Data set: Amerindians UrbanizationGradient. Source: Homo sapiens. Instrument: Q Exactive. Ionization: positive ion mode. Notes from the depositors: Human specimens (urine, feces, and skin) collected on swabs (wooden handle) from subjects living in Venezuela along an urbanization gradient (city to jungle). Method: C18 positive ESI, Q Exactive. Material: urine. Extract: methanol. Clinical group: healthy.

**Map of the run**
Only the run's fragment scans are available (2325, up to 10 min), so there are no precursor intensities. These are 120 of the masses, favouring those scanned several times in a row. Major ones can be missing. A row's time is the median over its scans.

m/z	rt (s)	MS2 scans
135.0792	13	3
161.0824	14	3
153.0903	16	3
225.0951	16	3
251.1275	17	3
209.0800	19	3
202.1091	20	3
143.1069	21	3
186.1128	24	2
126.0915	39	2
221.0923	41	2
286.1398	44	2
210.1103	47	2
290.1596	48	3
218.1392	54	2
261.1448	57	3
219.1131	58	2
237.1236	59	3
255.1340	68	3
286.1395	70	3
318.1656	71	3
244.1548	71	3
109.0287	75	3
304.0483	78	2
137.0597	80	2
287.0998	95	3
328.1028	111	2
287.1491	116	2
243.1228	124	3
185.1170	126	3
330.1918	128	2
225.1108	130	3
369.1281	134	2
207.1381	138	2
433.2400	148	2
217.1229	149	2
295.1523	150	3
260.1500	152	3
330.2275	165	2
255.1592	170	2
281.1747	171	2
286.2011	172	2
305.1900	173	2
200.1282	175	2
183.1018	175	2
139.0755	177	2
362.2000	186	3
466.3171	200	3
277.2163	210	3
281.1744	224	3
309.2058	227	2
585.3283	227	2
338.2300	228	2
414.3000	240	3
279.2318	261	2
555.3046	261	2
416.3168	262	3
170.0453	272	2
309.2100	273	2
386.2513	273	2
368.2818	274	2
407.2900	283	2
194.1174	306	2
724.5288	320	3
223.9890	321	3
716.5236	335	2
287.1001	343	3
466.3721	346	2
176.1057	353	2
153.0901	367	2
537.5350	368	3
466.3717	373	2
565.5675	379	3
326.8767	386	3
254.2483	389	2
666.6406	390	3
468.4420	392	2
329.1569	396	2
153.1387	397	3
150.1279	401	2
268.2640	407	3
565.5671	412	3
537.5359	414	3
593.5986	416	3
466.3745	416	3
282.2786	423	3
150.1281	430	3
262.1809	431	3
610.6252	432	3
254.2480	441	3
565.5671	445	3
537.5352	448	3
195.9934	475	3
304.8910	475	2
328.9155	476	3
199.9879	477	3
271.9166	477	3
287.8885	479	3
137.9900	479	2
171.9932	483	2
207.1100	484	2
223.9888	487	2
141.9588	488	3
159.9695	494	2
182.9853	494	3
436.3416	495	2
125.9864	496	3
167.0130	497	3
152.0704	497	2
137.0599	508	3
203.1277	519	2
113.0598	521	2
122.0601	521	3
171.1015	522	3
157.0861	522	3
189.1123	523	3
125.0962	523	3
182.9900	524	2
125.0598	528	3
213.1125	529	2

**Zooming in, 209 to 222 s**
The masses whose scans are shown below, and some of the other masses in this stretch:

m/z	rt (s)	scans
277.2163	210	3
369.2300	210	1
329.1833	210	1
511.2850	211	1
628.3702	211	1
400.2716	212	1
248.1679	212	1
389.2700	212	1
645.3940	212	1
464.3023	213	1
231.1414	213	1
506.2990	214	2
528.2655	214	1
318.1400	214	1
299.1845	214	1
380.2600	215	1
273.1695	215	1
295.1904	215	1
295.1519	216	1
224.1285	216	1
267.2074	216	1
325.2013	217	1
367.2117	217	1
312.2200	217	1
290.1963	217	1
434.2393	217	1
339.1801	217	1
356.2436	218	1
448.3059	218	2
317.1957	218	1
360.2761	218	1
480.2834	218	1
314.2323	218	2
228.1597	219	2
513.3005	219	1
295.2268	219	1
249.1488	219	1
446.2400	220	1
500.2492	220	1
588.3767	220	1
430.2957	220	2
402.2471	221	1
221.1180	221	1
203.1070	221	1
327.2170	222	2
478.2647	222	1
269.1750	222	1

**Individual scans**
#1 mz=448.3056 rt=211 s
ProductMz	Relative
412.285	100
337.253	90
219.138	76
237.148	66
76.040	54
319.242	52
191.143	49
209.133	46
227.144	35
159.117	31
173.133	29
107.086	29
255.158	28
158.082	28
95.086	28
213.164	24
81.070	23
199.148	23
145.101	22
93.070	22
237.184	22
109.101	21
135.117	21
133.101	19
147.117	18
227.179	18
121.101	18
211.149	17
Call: The ion is C26H42NO5+. Confidence 1.00.
Peaks:
412.285 C26H38NO3+ loss of 2 H2O
337.253 C24H33O+
319.242 C24H31+
237.184 C15H25O2+
237.148 C14H21O3+
227.179 C17H23+
227.144 C16H19O+
219.138 C14H19O2+
213.164 C16H21+
211.149 C16H19+
209.133 C16H17+
199.148 C15H19+
191.143 C13H19O+
173.133 C13H17+
159.117 C12H15+
158.082 C7H12NO3+
147.117 C11H15+
145.101 C11H13+
135.117 C10H15+
133.101 C10H13+
121.101 C9H13+
109.101 C8H13+
107.086 C8H11+
95.086 C7H11+
93.070 C7H9+
81.070 C6H9+
76.040 C2H6NO2+

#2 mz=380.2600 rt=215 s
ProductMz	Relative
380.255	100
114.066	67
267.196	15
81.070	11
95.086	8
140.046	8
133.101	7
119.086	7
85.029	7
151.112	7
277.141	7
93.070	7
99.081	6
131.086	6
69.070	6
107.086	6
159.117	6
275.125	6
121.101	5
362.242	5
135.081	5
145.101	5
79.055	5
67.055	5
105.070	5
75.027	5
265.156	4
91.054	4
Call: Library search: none. No confident formula. Low-mass fragments fit 159.117 C12H15+, 151.112 C10H15O+, 145.101 C11H13+, 133.101 C10H13+, 131.086 C10H11+, 121.101 C9H13+, 119.086 C9H11+, 107.086 C8H11+, 105.070 C8H9+, 95.086 C7H11+, 93.070 C7H9+, 91.054 C7H7+, 85.029 C4H5O2+, 81.070 C6H9+, 79.055 C6H7+, 69.070 C5H9+, 67.055 C5H7+.

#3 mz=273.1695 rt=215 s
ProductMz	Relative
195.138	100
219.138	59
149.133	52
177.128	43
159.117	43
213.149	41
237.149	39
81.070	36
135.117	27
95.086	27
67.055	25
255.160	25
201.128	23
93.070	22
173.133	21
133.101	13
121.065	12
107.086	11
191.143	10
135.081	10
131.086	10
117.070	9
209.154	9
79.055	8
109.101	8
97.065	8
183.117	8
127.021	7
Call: C14H25O5+; most likely C14H24O5 as [M+H]+. No structure assigned. Confidence 0.88.
Peaks:
255.160 C14H23O4+ loss of H2O
237.149 C14H21O3+ loss of 2 H2O
219.138 C14H19O2+ loss of 3 H2O
213.149 C12H21O3+ loss of C2H4O2
209.154 C13H21O2+ loss of CH2O2 + H2O
201.128 C14H17O+
195.138 C12H19O2+ loss of C2H6O3
191.143 C13H19O+
183.117 C14H15+
177.128 C12H17O+
173.133 C13H17+
159.117 C12H15+
149.133 C11H17+
135.117 C10H15+
135.081 C9H11O+
133.101 C10H13+
131.086 C10H11+
121.065 C8H9O+
117.070 C9H9+
109.101 C8H13+
107.086 C8H11+
97.065 C6H9O+
95.086 C7H11+
93.070 C7H9+
81.070 C6H9+
79.055 C6H7+
67.055 C5H7+
Structure candidates for C14H24O5 [M+H]+, most likely first:
0.34 8-[5-(carboxymethyl)oxolan-2-yl]octanoic acid, O=C(O)CCCCCCCC1CCC(CC(=O)O)O1
0.66 something else

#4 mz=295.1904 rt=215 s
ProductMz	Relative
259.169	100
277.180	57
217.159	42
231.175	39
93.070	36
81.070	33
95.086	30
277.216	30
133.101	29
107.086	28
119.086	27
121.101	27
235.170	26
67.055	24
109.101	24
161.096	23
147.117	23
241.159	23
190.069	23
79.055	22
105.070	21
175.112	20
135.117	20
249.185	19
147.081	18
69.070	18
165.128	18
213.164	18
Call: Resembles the [M+H-H2O]+ spectrum of FA 18:2;O3 (m/z 311.2217); the precursor differs by -CH4. Ion formula C17H27O4+. Treat the relationship as a lead only.
Peaks:
277.180 C17H25O3+ loss of H2O
259.169 C17H23O2+ loss of 2 H2O
241.159 C17H21O+ loss of 3 H2O
235.170 C15H23O2+ loss of C2H4O2
213.164 C16H21+
165.128 C11H17O+
161.096 C11H13O+
147.117 C11H15+
147.081 C10H11O+
135.117 C10H15+
133.101 C10H13+
121.101 C9H13+
119.086 C9H11+
109.101 C8H13+
107.086 C8H11+
105.070 C8H9+
95.086 C7H11+
93.070 C7H9+
81.070 C6H9+
79.055 C6H7+
69.070 C5H9+
67.055 C5H7+

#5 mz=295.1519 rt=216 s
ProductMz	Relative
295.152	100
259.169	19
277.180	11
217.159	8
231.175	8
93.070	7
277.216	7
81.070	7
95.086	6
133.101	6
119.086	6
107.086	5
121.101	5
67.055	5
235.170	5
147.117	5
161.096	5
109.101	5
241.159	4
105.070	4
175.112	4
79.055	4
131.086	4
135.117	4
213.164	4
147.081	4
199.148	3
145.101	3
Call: Appears at about the same time as scan 3, and together they fit one molecule, C14H24O5, as [M+H]+ there and [M+Na]+ here. The ion is then C14H24NaO5+.
Peaks:
295.152 C14H24NaO5+ (precursor)
175.112 C12H15O+
161.096 C11H13O+
147.117 C11H15+
147.081 C10H11O+
145.101 C11H13+
135.117 C10H15+
133.101 C10H13+
131.086 C10H11+
121.101 C9H13+
119.086 C9H11+
109.101 C8H13+
107.086 C8H11+
105.070 C8H9+
95.086 C7H11+
93.070 C7H9+
81.070 C6H9+
79.055 C6H7+
67.055 C5H7+

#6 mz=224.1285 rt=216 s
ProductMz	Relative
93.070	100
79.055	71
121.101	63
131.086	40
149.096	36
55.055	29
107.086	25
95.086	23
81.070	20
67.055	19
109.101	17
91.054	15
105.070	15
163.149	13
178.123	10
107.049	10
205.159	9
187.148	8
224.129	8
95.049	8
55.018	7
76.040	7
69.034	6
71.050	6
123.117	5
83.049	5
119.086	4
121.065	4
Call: The ion is C12H18NO3+. Confidence 1.00. Likely class: Carboxylic acids and derivatives.
Peaks:
224.129 C12H18NO3+ (precursor)
178.123 C11H16NO+ loss of CH2O2
149.096 C10H13O+ loss of C2H5NO2
131.086 C10H11+ loss of C2H7NO3
123.117 C9H15+
121.101 C9H13+
121.065 C8H9O+
119.086 C9H11+
109.101 C8H13+
107.086 C8H11+
107.049 C7H7O+
105.070 C8H9+
95.086 C7H11+
95.049 C6H7O+
93.070 C7H9+
91.054 C7H7+
83.049 C5H7O+
81.070 C6H9+
79.055 C6H7+
76.040 C2H6NO2+
71.050 C4H7O+
69.034 C4H5O+
67.055 C5H7+
55.055 C4H7+
55.018 C3H3O+

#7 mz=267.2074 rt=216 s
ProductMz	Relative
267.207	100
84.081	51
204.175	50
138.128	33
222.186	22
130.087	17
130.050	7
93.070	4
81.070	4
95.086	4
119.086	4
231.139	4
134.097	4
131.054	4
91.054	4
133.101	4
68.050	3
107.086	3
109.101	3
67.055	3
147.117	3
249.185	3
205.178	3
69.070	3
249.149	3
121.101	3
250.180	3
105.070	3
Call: Tentatively 2-amino-6-(2-pentylpyrrol-1-yl)hexanoic acid, CCCCCc1cccn1CCCCC(N)C(=O)O (C15H26N2O2, [M+H]+). Confidence 0.60. Likely class: Carboxylic acids and derivatives.
Peaks:
267.207 C15H27N2O2+ (precursor)
250.180 C15H24NO2+ loss of NH3
222.186 C14H24NO+ loss of CH3NO
204.175 C14H22N+ loss of CH5NO2
147.117 C11H15+
138.128 C9H16N+
134.097 C9H12N+
133.101 C10H13+
130.087 C6H12NO2+
121.101 C9H13+
119.086 C9H11+
109.101 C8H13+
107.086 C8H11+
105.070 C8H9+
95.086 C7H11+
93.070 C7H9+
91.054 C7H7+
84.081 C5H10N+
81.070 C6H9+
69.070 C5H9+
68.050 C4H6N+
67.055 C5H7+
Structure candidates for C15H26N2O2 [M+H]+, most likely first:
0.60 2-amino-6-(2-pentylpyrrol-1-yl)hexanoic acid, CCCCCc1cccn1CCCCC(N)C(=O)O
0.03 CCCC=CCC=CC=NCCCCC(N)C(=O)O (in silico)
0.37 something else

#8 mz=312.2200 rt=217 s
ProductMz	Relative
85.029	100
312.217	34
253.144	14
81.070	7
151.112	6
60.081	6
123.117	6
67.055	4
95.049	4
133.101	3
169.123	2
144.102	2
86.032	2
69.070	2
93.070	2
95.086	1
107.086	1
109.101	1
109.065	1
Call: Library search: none. No confident formula. Low-mass fragments fit 123.117 C9H15+, 85.029 C4H5O2+, 81.070 C6H9+, 60.081 C3H10N+. Often a marker: 85.029 (the acylcarnitine marker); isomers are possible.

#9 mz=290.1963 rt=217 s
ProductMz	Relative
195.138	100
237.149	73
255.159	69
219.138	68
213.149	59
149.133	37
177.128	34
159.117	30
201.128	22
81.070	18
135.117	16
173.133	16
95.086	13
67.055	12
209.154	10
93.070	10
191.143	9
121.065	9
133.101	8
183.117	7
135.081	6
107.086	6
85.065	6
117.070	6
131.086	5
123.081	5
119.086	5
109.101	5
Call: Comes out with scan 3, and together they fit one molecule, C14H24O5, as [M+H]+ there and [M+NH4]+ here. The ion is then C14H28NO5+.
Peaks:
255.159 C14H23O4+ loss of H2O + NH3
237.149 C14H21O3+ loss of 2 H2O + NH3
219.138 C14H19O2+
213.149 C12H21O3+ loss of C2H7NO2
209.154 C13H21O2+
201.128 C14H17O+
195.138 C12H19O2+
191.143 C13H19O+
177.128 C12H17O+
173.133 C13H17+
159.117 C12H15+
149.133 C11H17+
135.117 C10H15+
135.081 C9H11O+
133.101 C10H13+
131.086 C10H11+
123.081 C8H11O+
121.065 C8H9O+
119.086 C9H11+
117.070 C9H9+
109.101 C8H13+
107.086 C8H11+
95.086 C7H11+
93.070 C7H9+
81.070 C6H9+

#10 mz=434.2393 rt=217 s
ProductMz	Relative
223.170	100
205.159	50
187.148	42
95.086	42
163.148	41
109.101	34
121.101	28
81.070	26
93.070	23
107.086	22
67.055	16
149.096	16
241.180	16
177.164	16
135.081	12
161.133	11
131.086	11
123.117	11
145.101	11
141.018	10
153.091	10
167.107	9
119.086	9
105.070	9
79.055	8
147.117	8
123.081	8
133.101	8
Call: C20H36NO9+; most likely C20H32O9 as [M+NH4]+. No structure assigned. Confidence 0.99.
Peaks:
241.180 C14H25O3+
223.170 C14H23O2+
205.159 C14H21O+
187.148 C14H19+
177.164 C13H21+
167.107 C10H15O2+
163.148 C12H19+
161.133 C12H17+
153.091 C9H13O2+
149.096 C10H13O+
147.117 C11H15+
145.101 C11H13+
141.018 C6H5O4+
135.081 C9H11O+
133.101 C10H13+
131.086 C10H11+
123.117 C9H15+
123.081 C8H11O+
121.101 C9H13+
119.086 C9H11+
109.101 C8H13+
107.086 C8H11+
105.070 C8H9+
95.086 C7H11+
93.070 C7H9+
81.070 C6H9+
79.055 C6H7+
67.055 C5H7+

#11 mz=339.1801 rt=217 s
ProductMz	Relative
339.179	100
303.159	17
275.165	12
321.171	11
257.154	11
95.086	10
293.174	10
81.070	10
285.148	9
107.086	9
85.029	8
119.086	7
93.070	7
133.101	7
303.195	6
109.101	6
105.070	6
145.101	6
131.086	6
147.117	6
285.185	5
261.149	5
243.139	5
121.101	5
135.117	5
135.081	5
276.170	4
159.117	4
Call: The ion is C18H27O6+. Confidence 0.99.
Peaks:
339.179 C18H27O6+ (precursor)
321.171 C18H25O5+ loss of H2O
303.159 C18H23O4+ loss of 2 H2O
293.174 C17H25O4+ loss of CH2O2
285.148 C18H21O3+ loss of 3 H2O
275.165 C17H23O3+ loss of CH2O2 + H2O
261.149 C16H21O3+ loss of C2H6O3
257.154 C17H21O2+
243.139 C16H19O2+
159.117 C12H15+
147.117 C11H15+
145.101 C11H13+
135.117 C10H15+
135.081 C9H11O+
133.101 C10H13+
131.086 C10H11+
121.101 C9H13+
119.086 C9H11+
109.101 C8H13+
107.086 C8H11+
105.070 C8H9+
95.086 C7H11+
93.070 C7H9+
85.029 C4H5O2+
81.070 C6H9+

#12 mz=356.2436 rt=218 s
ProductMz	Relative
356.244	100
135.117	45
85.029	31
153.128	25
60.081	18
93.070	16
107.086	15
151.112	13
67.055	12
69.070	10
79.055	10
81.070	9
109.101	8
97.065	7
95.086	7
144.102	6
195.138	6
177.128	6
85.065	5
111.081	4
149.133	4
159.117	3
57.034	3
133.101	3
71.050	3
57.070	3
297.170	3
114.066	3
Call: acylcarnitine; CAR 12:2;O; C19H33NO5; [M+H]+.
Peaks:
356.244 C19H34NO5+ (precursor)
297.170 C16H25O5+ loss of C3H9N
195.138 C12H19O2+
177.128 C12H17O+
159.117 C12H15+
153.128 C10H17O+
151.112 C10H15O+
149.133 C11H17+
144.102 C7H14NO2+
135.117 C10H15+
133.101 C10H13+
111.081 C7H11O+
109.101 C8H13+
107.086 C8H11+
97.065 C6H9O+
95.086 C7H11+
93.070 C7H9+
85.065 C5H9O+
85.029 C4H5O2+
81.070 C6H9+
79.055 C6H7+
71.050 C4H7O+
69.070 C5H9+
67.055 C5H7+
60.081 C3H10N+
57.070 C4H9+
57.034 C3H5O+

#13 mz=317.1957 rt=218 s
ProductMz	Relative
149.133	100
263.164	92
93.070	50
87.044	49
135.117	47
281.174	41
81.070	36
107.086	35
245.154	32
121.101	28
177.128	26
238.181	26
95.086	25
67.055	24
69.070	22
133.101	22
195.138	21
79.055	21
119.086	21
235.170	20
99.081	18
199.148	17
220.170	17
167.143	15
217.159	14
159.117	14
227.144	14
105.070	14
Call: C16H29O6+; most likely C16H28O6 as [M+H]+. No structure assigned. Confidence 0.77.
Peaks:
281.174 C16H25O4+ loss of 2 H2O
263.164 C16H23O3+ loss of 3 H2O
245.154 C16H21O2+
235.170 C15H23O2+
227.144 C16H19O+
217.159 C15H21O+
199.148 C15H19+
195.138 C12H19O2+
167.143 C11H19O+
159.117 C12H15+
149.133 C11H17+
135.117 C10H15+
133.101 C10H13+
121.101 C9H13+
119.086 C9H11+
107.086 C8H11+
105.070 C8H9+
99.081 C6H11O+
95.086 C7H11+
93.070 C7H9+
87.044 C4H7O2+
81.070 C6H9+
79.055 C6H7+
69.070 C5H9+
67.055 C5H7+

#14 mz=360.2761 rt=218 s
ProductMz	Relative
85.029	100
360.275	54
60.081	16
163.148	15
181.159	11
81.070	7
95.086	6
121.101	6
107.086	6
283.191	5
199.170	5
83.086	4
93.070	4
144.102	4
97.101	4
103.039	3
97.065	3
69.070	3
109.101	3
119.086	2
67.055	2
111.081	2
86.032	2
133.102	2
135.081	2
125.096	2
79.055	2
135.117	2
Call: CAR 12:0;O, C19H37NO5, [M+H]+; acylcarnitine by its class-specific fragments.
Peaks:
360.275 C19H38NO5+ (precursor)
283.191 C16H27O4+
199.170 C12H23O2+
181.159 C12H21O+
163.148 C12H19+
121.101 C9H13+
107.086 C8H11+
95.086 C7H11+
85.029 C4H5O2+
83.086 C6H11+
81.070 C6H9+
60.081 C3H10N+

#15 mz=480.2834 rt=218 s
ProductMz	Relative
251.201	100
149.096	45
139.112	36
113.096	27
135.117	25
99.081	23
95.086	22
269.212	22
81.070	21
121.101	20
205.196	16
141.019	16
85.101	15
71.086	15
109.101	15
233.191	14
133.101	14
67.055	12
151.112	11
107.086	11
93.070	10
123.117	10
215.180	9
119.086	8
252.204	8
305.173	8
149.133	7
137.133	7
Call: Ion formula probably C22H42NO10+. Confidence 0.73.
Peaks:
269.212 C16H29O3+
251.201 C16H27O2+
233.191 C16H25O+
215.180 C16H23+
205.196 C15H25+
151.112 C10H15O+
149.133 C11H17+
149.096 C10H13O+
141.019 C6H5O4+
139.112 C9H15O+
137.133 C10H17+
135.117 C10H15+
133.101 C10H13+
123.117 C9H15+
121.101 C9H13+
119.086 C9H11+
113.096 C7H13O+
109.101 C8H13+
107.086 C8H11+
99.081 C6H11O+
95.086 C7H11+
93.070 C7H9+
85.101 C6H13+
81.070 C6H9+
71.086 C5H11+
67.055 C5H7+

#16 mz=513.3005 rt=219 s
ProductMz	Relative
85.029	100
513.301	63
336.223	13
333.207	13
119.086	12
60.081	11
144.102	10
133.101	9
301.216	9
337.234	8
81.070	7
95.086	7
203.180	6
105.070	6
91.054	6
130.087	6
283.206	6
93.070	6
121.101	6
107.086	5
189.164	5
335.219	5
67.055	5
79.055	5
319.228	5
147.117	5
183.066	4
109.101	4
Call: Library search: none. Tentative formulas, best first: C26H45N2O6S+ 0.16. Low-mass fragments fit 144.102 C7H14NO2+, 133.101 C10H13+, 121.101 C9H13+, 119.086 C9H11+, 107.086 C8H11+, 105.070 C8H9+, 95.086 C7H11+, 93.070 C7H9+, 91.054 C7H7+, 85.029 C4H5O2+, 81.070 C6H9+, 67.055 C5H7+, 60.081 C3H10N+. Often a marker: 85.029 (the acylcarnitine marker); isomers are possible.

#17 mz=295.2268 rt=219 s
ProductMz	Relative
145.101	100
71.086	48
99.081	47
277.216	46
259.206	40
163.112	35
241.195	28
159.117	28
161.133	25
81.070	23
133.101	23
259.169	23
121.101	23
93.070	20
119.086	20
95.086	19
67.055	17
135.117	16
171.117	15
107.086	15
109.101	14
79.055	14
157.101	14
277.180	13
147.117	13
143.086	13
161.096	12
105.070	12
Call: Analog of FA 18:2;O; mass difference -2.0157, -H2. That gives C18H30O3 ([M+H]+). The formula is firmer than the structure.
Peaks:
277.216 C18H29O2+ loss of H2O
259.206 C18H27O+ loss of 2 H2O
241.195 C18H25+ loss of 3 H2O
163.112 C11H15O+
161.133 C12H17+
161.096 C11H13O+
159.117 C12H15+
147.117 C11H15+
145.101 C11H13+
143.086 C11H11+
135.117 C10H15+
133.101 C10H13+
121.101 C9H13+
119.086 C9H11+
109.101 C8H13+
107.086 C8H11+
105.070 C8H9+
99.081 C6H11O+
95.086 C7H11+
93.070 C7H9+
81.070 C6H9+
79.055 C6H7+
71.086 C5H11+
67.055 C5H7+

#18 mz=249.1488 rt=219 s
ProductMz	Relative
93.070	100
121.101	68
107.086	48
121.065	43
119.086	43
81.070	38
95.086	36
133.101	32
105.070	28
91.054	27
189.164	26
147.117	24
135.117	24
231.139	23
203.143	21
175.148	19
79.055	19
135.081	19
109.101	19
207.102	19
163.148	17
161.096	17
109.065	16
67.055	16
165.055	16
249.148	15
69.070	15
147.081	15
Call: C15H21O3+; most likely C15H20O3 as [M+H]+. No structure assigned. Confidence 0.75.
Peaks:
249.148 C15H21O3+ (precursor)
231.139 C15H19O2+ loss of H2O
207.102 C12H15O3+ loss of C3H6
203.143 C14H19O+ loss of CH2O2
175.148 C13H19+ loss of C2H2O3
165.055 C9H9O3+ loss of C6H12
163.148 C12H19+ loss of C3H2O3
161.096 C11H13O+ loss of C4H8O2
147.117 C11H15+
147.081 C10H11O+
135.117 C10H15+
135.081 C9H11O+
133.101 C10H13+
121.101 C9H13+
121.065 C8H9O+
119.086 C9H11+
109.101 C8H13+
109.065 C7H9O+
107.086 C8H11+
105.070 C8H9+
95.086 C7H11+
93.070 C7H9+
91.054 C7H7+
81.070 C6H9+
79.055 C6H7+
69.070 C5H9+
67.055 C5H7+

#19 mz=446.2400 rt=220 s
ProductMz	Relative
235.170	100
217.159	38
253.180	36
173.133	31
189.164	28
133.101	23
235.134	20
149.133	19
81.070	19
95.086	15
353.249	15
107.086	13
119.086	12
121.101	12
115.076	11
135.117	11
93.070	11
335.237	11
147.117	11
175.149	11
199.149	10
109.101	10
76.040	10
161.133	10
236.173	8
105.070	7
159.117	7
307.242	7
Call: Ion formula probably C21H36NO9+. Confidence 0.59.
Peaks:
253.180 C15H25O3+
235.170 C15H23O2+
235.134 C14H19O3+
217.159 C15H21O+
199.149 C15H19+
189.164 C14H21+
175.149 C13H19+
173.133 C13H17+
161.133 C12H17+
159.117 C12H15+
149.133 C11H17+
147.117 C11H15+
135.117 C10H15+
133.101 C10H13+
121.101 C9H13+
119.086 C9H11+
115.076 C6H11O2+
109.101 C8H13+
107.086 C8H11+
105.070 C8H9+
95.086 C7H11+
93.070 C7H9+
81.070 C6H9+

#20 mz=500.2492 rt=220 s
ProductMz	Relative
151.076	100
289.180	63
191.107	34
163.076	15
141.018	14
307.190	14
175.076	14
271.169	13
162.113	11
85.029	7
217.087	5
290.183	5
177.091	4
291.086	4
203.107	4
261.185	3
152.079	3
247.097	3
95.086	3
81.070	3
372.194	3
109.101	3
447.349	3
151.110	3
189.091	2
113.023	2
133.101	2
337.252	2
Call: C24H38NO10+; most likely C24H34O10 as [M+NH4]+. No structure assigned. Confidence 0.99.
Peaks:
307.190 C18H27O4+
289.180 C18H25O3+
271.169 C18H23O2+
217.087 C13H13O3+
191.107 C12H15O2+
177.091 C11H13O2+
175.076 C11H11O2+
163.076 C10H11O2+
162.113 C7H16NO3+
151.076 C9H11O2+
141.018 C6H5O4+
85.029 C4H5O2+

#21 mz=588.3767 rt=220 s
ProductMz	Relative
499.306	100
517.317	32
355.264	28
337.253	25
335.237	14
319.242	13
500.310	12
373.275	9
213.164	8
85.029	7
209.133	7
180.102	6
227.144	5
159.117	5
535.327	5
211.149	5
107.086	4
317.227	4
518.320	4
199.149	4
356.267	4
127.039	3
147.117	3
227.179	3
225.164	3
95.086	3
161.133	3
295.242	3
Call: Tentatively CC(CCC(=O)OCC(=O)C(O)C(O)C(O)CO)C1CCC2C3C(O)CC4CC(O)CCC4(C)C3CC(O)C12C (C30H50O10, [M+NH4]+). Confidence 0.53. Likely class: Steroids and steroid derivatives.
Peaks:
535.327 C30H47O8+ loss of 2 H2O + NH3
517.317 C30H45O7+
499.306 C30H43O6+
319.242 C24H31+
317.227 C24H29+
227.144 C16H19O+
213.164 C16H21+
211.149 C16H19+
209.133 C16H17+
180.102 C10H14NO2+
159.117 C12H15+
107.086 C8H11+
85.029 C4H5O2+
Structure candidates for C30H50O10 [M+NH4]+, most likely first:
0.53 CC(CCC(=O)OCC(=O)C(O)C(O)C(O)CO)C1CCC2C3C(O)CC4CC(O)CCC4(C)C3CC(O)C12C
0.04 beta-galactosyl-cholate, CC(CCC(=O)OC1OC(CO)C(O)C(O)C1O)C1CCC2C3C(O)CC4CC(O)CCC4(C)C3CC(O)C12C
0.43 something else

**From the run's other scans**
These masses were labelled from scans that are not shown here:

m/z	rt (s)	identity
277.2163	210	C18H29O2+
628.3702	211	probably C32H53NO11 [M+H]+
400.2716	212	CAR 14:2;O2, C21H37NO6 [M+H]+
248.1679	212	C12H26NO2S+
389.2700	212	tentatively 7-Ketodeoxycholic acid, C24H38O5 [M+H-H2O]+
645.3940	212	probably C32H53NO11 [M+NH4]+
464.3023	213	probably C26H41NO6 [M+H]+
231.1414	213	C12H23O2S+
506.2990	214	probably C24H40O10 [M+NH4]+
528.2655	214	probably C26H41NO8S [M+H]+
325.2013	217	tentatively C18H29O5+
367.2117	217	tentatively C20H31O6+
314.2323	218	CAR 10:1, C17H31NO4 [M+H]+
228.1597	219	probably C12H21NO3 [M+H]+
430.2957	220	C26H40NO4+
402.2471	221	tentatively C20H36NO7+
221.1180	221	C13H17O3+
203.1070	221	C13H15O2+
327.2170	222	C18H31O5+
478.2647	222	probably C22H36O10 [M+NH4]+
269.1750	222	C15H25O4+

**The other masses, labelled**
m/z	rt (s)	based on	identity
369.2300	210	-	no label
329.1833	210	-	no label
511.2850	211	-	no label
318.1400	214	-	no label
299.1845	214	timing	probably [M+H-H2O]+ of the molecule that gives 317.1957 (C16H28O6)
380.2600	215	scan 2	no label
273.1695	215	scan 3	probably C14H24O5 [M+H]+
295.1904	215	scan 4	C17H27O4+
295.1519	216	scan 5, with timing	probably [M+Na]+ of the molecule that gives 273.1695 (C14H24O5)
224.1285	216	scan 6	C12H18NO3+
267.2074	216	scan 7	tentatively 2-amino-6-(2-pentylpyrrol-1-yl)hexanoic acid, C15H26N2O2 [M+H]+
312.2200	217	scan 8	no label
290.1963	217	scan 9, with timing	probably [M+NH4]+ of the molecule that gives 273.1695 (C14H24O5)
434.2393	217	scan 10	probably C20H32O9 [M+NH4]+
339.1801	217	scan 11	C18H27O6+
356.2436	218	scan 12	CAR 12:2;O, C19H33NO5 [M+H]+
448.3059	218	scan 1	C26H42NO5+
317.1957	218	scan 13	probably C16H28O6 [M+H]+
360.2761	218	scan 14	CAR 12:0;O, C19H37NO5 [M+H]+
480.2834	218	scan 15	tentatively C22H42NO10+
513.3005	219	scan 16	no label
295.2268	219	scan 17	probably C18H30O3 [M+H]+
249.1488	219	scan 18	probably C15H20O3 [M+H]+
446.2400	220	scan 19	tentatively C21H36NO9+
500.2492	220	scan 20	probably C24H34O10 [M+NH4]+
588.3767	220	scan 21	tentatively CC(CCC(=O)OCC(=O)C(O)C(O)C(O)CO)C1CCC2C3C(O)CC4CC(O)CCC4(C)C3CC(O)C12C, C30H50O10 [M+NH4]+

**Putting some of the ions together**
- At 215 s, 3 masses probably come from one molecule, C14H24O5: 273.1695 [M+H]+, 295.1519 [M+Na]+ and 290.1963 [M+NH4]+.
- At 218 s, 2 masses probably come from one molecule, C16H28O6: 317.1957 [M+H]+ and 299.1845 [M+H-H2O]+.